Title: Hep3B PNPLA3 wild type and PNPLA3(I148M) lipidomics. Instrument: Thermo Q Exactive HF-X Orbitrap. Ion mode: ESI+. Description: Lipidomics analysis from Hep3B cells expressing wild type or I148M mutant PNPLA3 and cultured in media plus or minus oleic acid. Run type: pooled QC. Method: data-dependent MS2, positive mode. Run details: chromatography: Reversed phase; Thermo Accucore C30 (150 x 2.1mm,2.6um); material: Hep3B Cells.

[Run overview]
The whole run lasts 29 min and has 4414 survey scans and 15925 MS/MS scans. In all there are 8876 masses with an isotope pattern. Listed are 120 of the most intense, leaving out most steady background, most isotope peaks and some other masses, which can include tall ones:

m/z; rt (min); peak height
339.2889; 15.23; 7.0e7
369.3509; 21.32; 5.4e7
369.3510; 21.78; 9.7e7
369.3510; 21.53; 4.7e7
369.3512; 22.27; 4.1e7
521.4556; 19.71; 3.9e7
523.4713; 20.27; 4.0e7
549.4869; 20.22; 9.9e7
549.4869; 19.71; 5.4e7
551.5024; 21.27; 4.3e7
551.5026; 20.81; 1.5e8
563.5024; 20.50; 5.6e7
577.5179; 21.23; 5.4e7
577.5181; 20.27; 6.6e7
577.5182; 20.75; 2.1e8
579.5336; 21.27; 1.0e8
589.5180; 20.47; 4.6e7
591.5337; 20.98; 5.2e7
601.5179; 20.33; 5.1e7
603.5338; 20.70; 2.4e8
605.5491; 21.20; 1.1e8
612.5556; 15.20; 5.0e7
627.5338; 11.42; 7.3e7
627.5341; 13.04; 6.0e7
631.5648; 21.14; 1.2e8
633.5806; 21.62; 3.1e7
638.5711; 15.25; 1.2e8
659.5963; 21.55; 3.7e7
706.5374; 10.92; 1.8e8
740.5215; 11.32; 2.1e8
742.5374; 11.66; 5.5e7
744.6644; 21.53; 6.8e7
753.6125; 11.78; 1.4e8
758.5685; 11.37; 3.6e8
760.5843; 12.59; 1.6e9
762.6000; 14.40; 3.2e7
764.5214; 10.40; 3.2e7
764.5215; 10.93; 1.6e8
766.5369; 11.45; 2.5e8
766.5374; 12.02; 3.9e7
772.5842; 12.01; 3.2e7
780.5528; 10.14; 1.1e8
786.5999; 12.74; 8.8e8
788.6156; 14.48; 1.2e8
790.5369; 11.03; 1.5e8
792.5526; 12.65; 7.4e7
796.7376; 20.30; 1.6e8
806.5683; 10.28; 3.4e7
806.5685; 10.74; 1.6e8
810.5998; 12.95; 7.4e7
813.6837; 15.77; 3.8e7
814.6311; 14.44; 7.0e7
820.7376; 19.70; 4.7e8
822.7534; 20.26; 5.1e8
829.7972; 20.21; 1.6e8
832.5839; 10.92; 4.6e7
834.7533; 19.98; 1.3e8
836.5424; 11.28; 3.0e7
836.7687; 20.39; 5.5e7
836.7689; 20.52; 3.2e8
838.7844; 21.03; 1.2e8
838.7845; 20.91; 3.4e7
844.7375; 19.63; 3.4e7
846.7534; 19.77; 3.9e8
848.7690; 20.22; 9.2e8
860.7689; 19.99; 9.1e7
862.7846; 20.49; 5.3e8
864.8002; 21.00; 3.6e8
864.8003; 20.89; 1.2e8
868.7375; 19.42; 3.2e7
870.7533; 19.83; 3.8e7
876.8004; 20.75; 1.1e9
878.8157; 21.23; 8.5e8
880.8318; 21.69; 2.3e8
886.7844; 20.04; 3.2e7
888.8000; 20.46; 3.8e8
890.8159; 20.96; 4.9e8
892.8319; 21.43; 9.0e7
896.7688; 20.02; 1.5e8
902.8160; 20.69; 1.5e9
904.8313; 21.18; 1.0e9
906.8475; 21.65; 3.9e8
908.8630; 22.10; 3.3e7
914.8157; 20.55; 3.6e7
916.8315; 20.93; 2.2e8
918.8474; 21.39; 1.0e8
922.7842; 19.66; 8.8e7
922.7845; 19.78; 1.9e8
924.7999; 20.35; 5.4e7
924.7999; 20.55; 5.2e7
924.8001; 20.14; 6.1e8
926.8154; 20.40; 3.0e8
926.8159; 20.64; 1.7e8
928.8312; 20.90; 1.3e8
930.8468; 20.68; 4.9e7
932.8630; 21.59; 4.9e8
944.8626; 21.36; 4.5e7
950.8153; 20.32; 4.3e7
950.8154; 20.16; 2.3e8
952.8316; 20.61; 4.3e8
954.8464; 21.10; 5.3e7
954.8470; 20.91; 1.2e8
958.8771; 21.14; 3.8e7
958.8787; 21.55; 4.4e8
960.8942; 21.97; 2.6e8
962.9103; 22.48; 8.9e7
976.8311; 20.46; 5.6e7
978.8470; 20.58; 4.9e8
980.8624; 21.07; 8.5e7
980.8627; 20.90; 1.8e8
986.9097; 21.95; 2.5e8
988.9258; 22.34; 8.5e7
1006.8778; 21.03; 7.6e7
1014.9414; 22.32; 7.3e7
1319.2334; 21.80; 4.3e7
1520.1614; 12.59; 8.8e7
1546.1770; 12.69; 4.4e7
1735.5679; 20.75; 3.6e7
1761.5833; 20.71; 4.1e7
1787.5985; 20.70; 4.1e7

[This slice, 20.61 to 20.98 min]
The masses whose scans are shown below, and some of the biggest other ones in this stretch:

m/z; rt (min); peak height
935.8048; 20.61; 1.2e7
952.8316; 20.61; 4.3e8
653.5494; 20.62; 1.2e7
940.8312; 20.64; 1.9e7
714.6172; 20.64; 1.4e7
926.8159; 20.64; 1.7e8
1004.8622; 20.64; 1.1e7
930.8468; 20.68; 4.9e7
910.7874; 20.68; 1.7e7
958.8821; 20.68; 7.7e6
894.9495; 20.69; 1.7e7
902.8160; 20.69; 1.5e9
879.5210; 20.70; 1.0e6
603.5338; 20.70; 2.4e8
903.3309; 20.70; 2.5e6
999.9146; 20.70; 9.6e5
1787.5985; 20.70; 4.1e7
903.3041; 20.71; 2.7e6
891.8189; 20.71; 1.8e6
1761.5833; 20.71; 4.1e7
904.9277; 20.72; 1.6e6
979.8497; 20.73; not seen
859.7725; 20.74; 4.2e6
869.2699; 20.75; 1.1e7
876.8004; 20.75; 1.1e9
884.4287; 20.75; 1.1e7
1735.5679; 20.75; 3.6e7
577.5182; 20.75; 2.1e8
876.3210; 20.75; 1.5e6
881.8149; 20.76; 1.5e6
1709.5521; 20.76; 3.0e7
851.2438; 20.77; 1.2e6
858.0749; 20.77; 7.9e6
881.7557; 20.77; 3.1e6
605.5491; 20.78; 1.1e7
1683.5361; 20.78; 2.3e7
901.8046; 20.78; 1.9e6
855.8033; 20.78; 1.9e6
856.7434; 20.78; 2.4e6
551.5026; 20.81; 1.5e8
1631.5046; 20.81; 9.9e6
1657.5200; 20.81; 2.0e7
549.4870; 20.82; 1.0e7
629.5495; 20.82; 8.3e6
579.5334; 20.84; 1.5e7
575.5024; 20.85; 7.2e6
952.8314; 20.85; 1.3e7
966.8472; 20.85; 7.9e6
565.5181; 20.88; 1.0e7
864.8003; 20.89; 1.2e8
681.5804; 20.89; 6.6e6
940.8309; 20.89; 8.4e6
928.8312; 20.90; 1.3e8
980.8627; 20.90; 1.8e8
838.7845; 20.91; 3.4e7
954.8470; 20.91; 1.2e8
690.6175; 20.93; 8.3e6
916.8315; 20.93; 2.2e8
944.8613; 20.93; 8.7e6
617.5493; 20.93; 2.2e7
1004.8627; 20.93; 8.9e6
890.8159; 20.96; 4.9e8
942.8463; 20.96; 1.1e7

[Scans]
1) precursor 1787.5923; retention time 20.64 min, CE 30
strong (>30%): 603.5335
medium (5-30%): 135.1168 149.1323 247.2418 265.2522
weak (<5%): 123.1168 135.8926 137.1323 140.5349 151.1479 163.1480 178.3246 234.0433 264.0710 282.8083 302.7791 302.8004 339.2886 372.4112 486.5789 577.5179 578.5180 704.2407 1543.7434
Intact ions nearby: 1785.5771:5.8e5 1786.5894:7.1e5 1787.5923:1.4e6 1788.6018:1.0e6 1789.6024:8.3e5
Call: Tentative composition C114H212NO12+. This ion alone may not settle the call. Some main peaks are unassigned, so the spectrum may be mixed.

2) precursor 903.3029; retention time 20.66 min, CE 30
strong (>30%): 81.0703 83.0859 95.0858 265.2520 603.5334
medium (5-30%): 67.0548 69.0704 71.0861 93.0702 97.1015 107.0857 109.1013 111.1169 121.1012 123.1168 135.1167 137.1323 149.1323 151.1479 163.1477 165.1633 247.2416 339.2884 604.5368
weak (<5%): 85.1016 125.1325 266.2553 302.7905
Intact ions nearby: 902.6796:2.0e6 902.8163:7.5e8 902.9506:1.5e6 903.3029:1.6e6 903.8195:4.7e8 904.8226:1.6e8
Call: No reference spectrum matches. No formula scored well. The spectrum may be mixed.

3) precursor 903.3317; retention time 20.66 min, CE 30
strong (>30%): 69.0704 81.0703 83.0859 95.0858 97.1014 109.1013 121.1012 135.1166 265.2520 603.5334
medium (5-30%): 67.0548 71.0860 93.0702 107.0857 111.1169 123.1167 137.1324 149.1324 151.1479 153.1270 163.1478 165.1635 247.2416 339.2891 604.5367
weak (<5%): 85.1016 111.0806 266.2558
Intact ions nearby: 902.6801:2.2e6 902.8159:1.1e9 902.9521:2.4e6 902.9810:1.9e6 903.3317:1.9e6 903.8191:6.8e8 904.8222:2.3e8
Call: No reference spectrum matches. No formula scored well. The spectrum may be mixed.

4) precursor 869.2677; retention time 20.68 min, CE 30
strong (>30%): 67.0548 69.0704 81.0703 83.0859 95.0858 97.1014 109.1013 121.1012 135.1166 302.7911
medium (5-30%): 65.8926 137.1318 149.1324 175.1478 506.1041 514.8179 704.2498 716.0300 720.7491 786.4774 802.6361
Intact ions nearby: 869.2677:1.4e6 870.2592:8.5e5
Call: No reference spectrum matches. No formula scored well.

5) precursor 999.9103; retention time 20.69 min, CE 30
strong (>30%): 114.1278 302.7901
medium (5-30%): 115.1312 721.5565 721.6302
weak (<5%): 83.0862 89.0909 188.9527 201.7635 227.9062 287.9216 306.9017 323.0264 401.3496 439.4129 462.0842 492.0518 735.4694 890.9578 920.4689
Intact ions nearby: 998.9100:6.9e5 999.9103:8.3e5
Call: Tentative composition C64H120NO6+. What was isolated is the M+1 isotope of that ion.

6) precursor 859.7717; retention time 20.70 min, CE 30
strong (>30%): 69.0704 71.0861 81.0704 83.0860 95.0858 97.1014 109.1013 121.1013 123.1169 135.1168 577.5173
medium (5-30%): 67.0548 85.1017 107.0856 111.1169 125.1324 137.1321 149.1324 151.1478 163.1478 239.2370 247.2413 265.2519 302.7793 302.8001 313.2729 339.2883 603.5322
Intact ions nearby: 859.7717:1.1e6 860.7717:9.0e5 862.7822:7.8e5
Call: Likely formula C55H102O6 ([M+H]+, ion C55H103O6+). Class: Glycerolipids.
Peak formulas, by exact mass: 239.2370 = C16H31O+ | 163.1478 = C12H19+ | 151.1478 = C11H19+ | 149.1324 = C11H17+ | 137.1321 = C10H17+ | 135.1168 = C10H15+ | 125.1324 = C9H17+ | 123.1169 = C9H15+ | 121.1013 = C9H13+ | 111.1169 = C8H15+ | 109.1013 = C8H13+ | 107.0856 = C8H11+ | 97.1014 = C7H13+ | 95.0858 = C7H11+ | 85.1017 = C6H13+ | 83.0860 = C6H11+ | 81.0704 = C6H9+ | 71.0861 = C5H11+ | 69.0704 = C5H9+ | 67.0548 = C5H7+

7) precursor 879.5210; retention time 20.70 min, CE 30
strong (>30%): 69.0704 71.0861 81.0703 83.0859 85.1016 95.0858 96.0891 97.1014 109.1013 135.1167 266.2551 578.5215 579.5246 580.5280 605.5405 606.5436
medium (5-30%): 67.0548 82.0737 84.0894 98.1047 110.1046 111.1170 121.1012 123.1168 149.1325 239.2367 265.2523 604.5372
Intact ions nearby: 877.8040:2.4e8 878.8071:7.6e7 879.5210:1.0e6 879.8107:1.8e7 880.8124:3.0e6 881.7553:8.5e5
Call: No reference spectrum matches. No formula scored well. The spectrum may be mixed.

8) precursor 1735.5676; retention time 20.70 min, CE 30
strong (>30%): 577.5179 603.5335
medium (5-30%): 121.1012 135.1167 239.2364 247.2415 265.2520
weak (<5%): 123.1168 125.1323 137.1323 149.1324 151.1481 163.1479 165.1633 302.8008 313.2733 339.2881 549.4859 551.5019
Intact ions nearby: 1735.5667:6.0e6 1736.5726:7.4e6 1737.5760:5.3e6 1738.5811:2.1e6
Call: Composition C110H208NO12+; not identified further. This ion alone may not settle the call. Some main peaks are unassigned, so the spectrum may be mixed.

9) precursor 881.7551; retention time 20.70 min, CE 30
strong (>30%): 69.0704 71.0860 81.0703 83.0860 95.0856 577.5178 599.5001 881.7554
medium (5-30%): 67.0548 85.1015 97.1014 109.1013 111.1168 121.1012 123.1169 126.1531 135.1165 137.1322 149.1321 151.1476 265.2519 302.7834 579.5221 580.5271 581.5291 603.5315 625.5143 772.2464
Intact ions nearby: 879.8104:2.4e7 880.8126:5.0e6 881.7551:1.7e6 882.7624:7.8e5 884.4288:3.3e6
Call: Likely formula C55H102O6 ([M+Na]+, ion C55H102NaO6+). Class: Glycerolipids.
Peak formulas, by exact mass: 881.7554 = C55H102NaO6+ precursor | 577.5178 = C35H70NaO4+ | 151.1476 = C11H19+ | 149.1321 = C11H17+ | 137.1322 = C10H17+ | 135.1165 = C10H15+ | 123.1169 = C9H15+ | 121.1012 = C9H13+ | 111.1168 = C8H15+ | 109.1013 = C8H13+ | 97.1014 = C7H13+ | 95.0856 = C7H11+ | 85.1015 = C6H13+ | 83.0860 = C6H11+ | 81.0703 = C6H9+ | 71.0860 = C5H11+ | 69.0704 = C5H9+ | 67.0548 = C5H7+

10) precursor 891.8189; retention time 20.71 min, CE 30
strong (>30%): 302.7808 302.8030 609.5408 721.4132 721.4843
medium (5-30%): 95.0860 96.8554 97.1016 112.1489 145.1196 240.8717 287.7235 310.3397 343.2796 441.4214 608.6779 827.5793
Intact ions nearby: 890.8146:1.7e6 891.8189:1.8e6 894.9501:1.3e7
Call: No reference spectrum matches. No formula scored well.

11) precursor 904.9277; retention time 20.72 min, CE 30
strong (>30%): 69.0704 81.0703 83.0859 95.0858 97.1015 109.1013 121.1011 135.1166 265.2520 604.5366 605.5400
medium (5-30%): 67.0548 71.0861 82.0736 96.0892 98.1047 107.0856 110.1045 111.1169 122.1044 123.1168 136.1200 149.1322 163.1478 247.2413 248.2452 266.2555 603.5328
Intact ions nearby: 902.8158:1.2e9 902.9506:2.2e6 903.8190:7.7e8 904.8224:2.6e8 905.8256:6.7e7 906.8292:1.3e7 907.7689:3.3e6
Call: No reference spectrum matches. No formula scored well. The spectrum may be mixed.

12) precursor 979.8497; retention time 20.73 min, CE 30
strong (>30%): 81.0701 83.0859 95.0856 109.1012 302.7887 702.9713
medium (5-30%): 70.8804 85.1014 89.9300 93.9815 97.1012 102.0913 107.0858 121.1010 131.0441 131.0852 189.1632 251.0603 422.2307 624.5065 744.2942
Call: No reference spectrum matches. No formula scored well.

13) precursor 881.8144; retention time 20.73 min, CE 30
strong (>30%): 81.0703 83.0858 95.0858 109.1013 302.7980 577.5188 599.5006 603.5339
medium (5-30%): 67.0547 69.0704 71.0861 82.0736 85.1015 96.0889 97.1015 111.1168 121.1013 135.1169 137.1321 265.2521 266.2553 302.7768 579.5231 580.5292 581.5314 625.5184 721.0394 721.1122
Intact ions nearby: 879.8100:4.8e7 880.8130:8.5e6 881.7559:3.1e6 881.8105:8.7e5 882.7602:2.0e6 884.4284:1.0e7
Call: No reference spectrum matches. No formula scored well. The spectrum may be mixed.

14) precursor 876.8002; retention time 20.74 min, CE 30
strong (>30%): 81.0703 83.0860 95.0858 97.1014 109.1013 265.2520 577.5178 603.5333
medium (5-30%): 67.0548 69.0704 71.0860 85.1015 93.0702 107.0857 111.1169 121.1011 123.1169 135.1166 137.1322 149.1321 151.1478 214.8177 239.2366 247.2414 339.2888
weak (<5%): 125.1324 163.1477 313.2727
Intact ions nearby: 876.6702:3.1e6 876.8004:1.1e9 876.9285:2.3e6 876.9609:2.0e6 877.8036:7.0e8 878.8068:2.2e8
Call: Appears at about the same time as scan 6, and together they fit one molecule, C55H102O6, as [M+H]+ there and [M+NH4]+ here. [M+NH4]+ of TG 52:2, C55H102O6 (rule-based lipid annotation).
Peak formulas, by exact mass: 239.2366 = C16H31O+ | 163.1477 = C12H19+ | 151.1478 = C11H19+ | 149.1321 = C11H17+ | 137.1322 = C10H17+ | 135.1166 = C10H15+ | 125.1324 = C9H17+ | 123.1169 = C9H15+ | 121.1011 = C9H13+ | 111.1169 = C8H15+ | 109.1013 = C8H13+ | 107.0857 = C8H11+ | 97.1014 = C7H13+ | 95.0858 = C7H11+ | 93.0702 = C7H9+ | 85.1015 = C6H13+ | 83.0860 = C6H11+ | 81.0703 = C6H9+ | 71.0860 = C5H11+ | 69.0704 = C5H9+ | 67.0548 = C5H7+

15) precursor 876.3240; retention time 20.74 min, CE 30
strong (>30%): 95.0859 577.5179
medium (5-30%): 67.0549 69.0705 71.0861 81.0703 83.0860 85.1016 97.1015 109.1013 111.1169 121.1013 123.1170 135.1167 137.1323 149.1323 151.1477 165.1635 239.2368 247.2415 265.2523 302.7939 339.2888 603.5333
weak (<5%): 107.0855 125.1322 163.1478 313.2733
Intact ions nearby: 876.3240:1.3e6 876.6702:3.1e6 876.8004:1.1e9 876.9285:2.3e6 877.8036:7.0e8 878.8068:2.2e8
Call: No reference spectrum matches. No formula scored well. The spectrum may be mixed.

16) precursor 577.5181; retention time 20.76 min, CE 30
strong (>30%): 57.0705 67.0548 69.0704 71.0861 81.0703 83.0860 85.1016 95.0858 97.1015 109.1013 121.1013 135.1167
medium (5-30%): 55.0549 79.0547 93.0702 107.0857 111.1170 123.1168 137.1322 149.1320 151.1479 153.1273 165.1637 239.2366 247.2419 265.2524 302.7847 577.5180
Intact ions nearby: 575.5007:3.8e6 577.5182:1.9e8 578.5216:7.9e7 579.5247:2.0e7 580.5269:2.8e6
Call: Composition C37H69O4+; not identified further. Class: Glycerolipids.
Peak formulas, by exact mass: 577.5180 = C37H69O4+ precursor | 265.2524 = C18H33O+ | 247.2419 = C18H31+ | 239.2366 = C16H31O+ | 165.1637 = C12H21+ | 153.1273 = C10H17O+ | 151.1479 = C11H19+ | 149.1320 = C11H17+ | 137.1322 = C10H17+ | 135.1167 = C10H15+ | 123.1168 = C9H15+ | 121.1013 = C9H13+ | 111.1170 = C8H15+ | 109.1013 = C8H13+ | 107.0857 = C8H11+ | 97.1015 = C7H13+ | 95.0858 = C7H11+ | 93.0702 = C7H9+ | 85.1016 = C6H13+ | 83.0860 = C6H11+ | 81.0703 = C6H9+ | 79.0547 = C6H7+ | 71.0861 = C5H11+ | 69.0704 = C5H9+ | 67.0548 = C5H7+ | 57.0705 = C4H9+ | 55.0549 = C4H7+

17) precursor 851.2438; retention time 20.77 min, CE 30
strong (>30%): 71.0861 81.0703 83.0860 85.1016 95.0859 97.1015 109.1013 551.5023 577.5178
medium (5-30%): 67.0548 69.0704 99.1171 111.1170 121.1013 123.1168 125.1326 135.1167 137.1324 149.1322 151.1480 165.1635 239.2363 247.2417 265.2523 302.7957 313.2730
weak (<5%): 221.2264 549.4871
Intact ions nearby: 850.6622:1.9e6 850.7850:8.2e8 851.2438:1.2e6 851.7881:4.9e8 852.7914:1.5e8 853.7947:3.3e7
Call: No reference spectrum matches. No formula scored well. The spectrum may be mixed.

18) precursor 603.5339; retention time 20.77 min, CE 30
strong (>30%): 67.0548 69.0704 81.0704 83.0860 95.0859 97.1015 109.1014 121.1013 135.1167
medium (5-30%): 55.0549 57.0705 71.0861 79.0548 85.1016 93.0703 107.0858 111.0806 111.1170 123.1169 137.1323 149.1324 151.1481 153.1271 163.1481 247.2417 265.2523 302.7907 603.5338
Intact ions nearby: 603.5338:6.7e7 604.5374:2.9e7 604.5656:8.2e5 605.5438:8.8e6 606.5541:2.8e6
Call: Composition C39H71O4+; not identified further. Class: Glycerolipids.
Peak formulas, by exact mass: 603.5338 = C39H71O4+ precursor | 265.2523 = C18H33O+ | 247.2417 = C18H31+ | 163.1481 = C12H19+ | 153.1271 = C10H17O+ | 151.1481 = C11H19+ | 149.1324 = C11H17+ | 137.1323 = C10H17+ | 135.1167 = C10H15+ | 123.1169 = C9H15+ | 121.1013 = C9H13+ | 111.1170 = C8H15+ | 111.0806 = C7H11O+ | 109.1014 = C8H13+ | 107.0858 = C8H11+ | 97.1015 = C7H13+ | 95.0859 = C7H11+ | 93.0703 = C7H9+ | 85.1016 = C6H13+ | 83.0860 = C6H11+ | 81.0704 = C6H9+ | 79.0548 = C6H7+ | 71.0861 = C5H11+ | 69.0704 = C5H9+ | 67.0548 = C5H7+ | 57.0705 = C4H9+ | 55.0549 = C4H7+

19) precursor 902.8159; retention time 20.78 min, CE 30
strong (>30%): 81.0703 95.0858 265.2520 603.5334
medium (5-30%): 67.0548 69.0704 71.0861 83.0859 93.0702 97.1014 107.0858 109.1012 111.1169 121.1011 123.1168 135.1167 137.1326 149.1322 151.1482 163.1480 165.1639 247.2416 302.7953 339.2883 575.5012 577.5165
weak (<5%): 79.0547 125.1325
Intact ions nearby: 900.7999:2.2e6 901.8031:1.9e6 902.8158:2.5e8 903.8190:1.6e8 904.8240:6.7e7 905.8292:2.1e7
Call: Lipid: TG 54:3 (C57H104O6, [M+NH4]+).
Peak formulas, by exact mass: 247.2416 = C18H31+ | 165.1639 = C12H21+ | 163.1480 = C12H19+ | 151.1482 = C11H19+ | 149.1322 = C11H17+ | 137.1326 = C10H17+ | 135.1167 = C10H15+ | 125.1325 = C9H17+ | 123.1168 = C9H15+ | 121.1011 = C9H13+ | 111.1169 = C8H15+ | 109.1012 = C8H13+ | 107.0858 = C8H11+ | 97.1014 = C7H13+ | 95.0858 = C7H11+ | 93.0702 = C7H9+ | 83.0859 = C6H11+ | 81.0703 = C6H9+ | 79.0547 = C6H7+ | 71.0861 = C5H11+ | 69.0704 = C5H9+ | 67.0548 = C5H7+

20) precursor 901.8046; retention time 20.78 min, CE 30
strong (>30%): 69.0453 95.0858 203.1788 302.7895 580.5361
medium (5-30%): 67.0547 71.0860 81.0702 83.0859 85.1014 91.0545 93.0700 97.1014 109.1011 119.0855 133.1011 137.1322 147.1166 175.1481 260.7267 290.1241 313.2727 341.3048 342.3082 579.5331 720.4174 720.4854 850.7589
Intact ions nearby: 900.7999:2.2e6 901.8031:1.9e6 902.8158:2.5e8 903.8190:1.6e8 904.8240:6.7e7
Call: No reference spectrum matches. No formula scored well.

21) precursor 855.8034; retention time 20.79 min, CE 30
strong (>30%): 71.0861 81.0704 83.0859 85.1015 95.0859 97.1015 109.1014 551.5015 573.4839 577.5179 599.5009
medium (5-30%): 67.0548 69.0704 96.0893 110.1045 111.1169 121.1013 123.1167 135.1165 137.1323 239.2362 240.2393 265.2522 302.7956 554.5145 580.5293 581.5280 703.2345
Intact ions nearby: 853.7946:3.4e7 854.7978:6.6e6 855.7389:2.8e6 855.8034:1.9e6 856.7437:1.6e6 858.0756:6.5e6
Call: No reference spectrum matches. No formula scored well. The spectrum may be mixed.

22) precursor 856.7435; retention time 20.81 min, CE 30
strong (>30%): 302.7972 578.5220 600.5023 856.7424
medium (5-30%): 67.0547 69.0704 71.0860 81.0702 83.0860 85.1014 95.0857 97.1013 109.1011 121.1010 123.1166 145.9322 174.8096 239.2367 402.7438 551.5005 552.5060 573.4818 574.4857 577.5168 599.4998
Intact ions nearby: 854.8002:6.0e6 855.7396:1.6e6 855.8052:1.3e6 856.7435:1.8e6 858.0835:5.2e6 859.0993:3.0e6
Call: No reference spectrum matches. No formula scored well.

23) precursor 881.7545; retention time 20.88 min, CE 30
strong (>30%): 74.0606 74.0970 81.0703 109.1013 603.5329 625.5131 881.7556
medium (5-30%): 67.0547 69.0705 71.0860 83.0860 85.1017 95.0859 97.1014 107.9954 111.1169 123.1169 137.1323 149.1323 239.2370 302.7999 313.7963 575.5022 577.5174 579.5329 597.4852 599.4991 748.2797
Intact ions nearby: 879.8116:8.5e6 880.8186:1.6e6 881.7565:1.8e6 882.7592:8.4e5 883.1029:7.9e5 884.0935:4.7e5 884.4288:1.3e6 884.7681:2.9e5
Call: Appears at about the same time as scan 14, and together they fit one molecule, C55H102O6, as [M+NH4]+ there and [M+Na]+ here. That would make the ion C55H102NaO6+.
Peak formulas, by exact mass: 881.7556 = C55H102NaO6+ precursor | 603.5329 = C37H72NaO4+ | 597.4852 = C37H66NaO4+ | 579.5329 = C35H72NaO4+ | 577.5174 = C35H70NaO4+ | 575.5022 = C35H68NaO4+ | 239.2370 = C16H31O+ | 149.1323 = C11H17+ | 137.1323 = C10H17+ | 123.1169 = C9H15+ | 111.1169 = C8H15+ | 109.1013 = C8H13+ | 97.1014 = C7H13+ | 95.0859 = C7H11+ | 85.1017 = C6H13+ | 83.0860 = C6H11+ | 81.0703 = C6H9+ | 71.0860 = C5H11+ | 69.0705 = C5H9+ | 67.0547 = C5H7+

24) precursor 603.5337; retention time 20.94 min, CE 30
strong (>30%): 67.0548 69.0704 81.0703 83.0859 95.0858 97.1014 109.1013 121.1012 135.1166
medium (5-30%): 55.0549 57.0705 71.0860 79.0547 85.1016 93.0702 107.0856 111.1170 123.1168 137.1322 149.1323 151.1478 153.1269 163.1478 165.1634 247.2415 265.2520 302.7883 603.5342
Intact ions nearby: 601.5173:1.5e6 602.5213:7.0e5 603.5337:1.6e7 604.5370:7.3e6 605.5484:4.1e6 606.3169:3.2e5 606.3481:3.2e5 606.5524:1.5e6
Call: Composition C39H71O4+; not identified further. Class: Glycerolipids.
Peak formulas, by exact mass: 603.5342 = C39H71O4+ precursor | 165.1634 = C12H21+ | 163.1478 = C12H19+ | 153.1269 = C10H17O+ | 151.1478 = C11H19+ | 149.1323 = C11H17+ | 137.1322 = C10H17+ | 135.1166 = C10H15+ | 123.1168 = C9H15+ | 121.1012 = C9H13+ | 111.1170 = C8H15+ | 109.1013 = C8H13+ | 107.0856 = C8H11+ | 97.1014 = C7H13+ | 95.0858 = C7H11+ | 93.0702 = C7H9+ | 85.1016 = C6H13+ | 83.0859 = C6H11+ | 81.0703 = C6H9+ | 79.0547 = C6H7+ | 71.0860 = C5H11+ | 69.0704 = C5H9+ | 67.0548 = C5H7+ | 57.0705 = C4H9+ | 55.0549 = C4H7+

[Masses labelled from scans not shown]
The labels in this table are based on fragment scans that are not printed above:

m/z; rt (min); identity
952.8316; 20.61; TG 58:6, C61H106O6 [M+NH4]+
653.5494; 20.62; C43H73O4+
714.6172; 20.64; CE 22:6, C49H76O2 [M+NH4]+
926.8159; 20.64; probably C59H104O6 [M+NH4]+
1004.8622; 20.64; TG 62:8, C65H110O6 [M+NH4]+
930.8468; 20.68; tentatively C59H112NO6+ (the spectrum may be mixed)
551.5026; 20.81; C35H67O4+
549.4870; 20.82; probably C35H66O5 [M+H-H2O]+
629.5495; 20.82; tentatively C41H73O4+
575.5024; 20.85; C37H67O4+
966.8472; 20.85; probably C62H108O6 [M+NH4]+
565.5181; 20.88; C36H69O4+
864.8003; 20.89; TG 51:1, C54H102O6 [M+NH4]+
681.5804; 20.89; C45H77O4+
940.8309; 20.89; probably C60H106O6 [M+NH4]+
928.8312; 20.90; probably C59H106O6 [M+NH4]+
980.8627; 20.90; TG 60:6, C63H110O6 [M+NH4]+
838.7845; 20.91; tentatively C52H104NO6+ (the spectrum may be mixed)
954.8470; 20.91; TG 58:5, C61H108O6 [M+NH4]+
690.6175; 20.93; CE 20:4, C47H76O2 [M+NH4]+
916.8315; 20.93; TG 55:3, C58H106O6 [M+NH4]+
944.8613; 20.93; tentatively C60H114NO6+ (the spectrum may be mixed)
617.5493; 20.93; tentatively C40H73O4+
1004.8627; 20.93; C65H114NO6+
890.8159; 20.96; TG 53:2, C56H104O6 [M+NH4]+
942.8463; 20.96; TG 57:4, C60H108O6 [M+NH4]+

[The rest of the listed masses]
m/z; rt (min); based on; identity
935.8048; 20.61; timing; probably [M+H]+ of the molecule that gives 952.8316 (TG 58:6)
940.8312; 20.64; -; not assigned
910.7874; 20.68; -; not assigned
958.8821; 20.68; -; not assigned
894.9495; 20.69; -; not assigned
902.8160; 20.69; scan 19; TG 54:3, C57H104O6 [M+NH4]+
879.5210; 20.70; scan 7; not assigned
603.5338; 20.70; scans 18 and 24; C39H71O4+
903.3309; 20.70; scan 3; not assigned
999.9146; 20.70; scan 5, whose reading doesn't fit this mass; not assigned
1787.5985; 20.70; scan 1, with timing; probably [2M+NH4]+ of the molecule that gives 902.8160 (TG 54:3)
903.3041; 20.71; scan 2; not assigned
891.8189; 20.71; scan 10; not assigned
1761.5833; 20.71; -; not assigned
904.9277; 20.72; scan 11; not assigned
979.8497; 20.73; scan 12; not assigned
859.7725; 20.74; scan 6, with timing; probably [M+H]+ of the molecule that gives 876.8004 (TG 52:2)
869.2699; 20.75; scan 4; not assigned
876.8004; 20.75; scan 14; TG 52:2, C55H102O6 [M+NH4]+
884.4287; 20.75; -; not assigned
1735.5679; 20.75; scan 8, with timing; probably [2M+NH4]+ of the molecule that gives 876.8004 (TG 52:2)
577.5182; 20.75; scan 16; C37H69O4+
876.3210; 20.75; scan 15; not assigned
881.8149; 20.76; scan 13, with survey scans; probably an isotope peak of 876.8004
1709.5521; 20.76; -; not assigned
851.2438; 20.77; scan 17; not assigned
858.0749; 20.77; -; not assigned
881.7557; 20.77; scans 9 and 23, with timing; probably [M+Na]+ of the molecule that gives 876.8004 (TG 52:2)
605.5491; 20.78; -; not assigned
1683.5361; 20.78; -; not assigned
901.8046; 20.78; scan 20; not assigned
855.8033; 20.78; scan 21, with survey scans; probably an isotope peak of 850.7848
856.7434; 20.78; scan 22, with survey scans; probably an isotope peak of 855.7407
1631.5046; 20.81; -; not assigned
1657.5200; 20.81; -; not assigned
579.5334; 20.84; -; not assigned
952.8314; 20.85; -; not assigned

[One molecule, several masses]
- At 20.61 min, 2 masses probably come from one molecule, TG 58:6 (C61H106O6): 952.8316 [M+NH4]+ and 935.8048 [M+H]+.
- At 20.69 min, 2 masses probably come from one molecule, TG 54:3 (C57H104O6): 902.8160 [M+NH4]+ and 1787.5985 [2M+NH4]+.
- At 20.75 min, 4 masses probably come from one molecule, TG 52:2 (C55H102O6): 876.8004 [M+NH4]+, 859.7725 [M+H]+, 881.7557 [M+Na]+ and 1735.5679 [2M+NH4]+.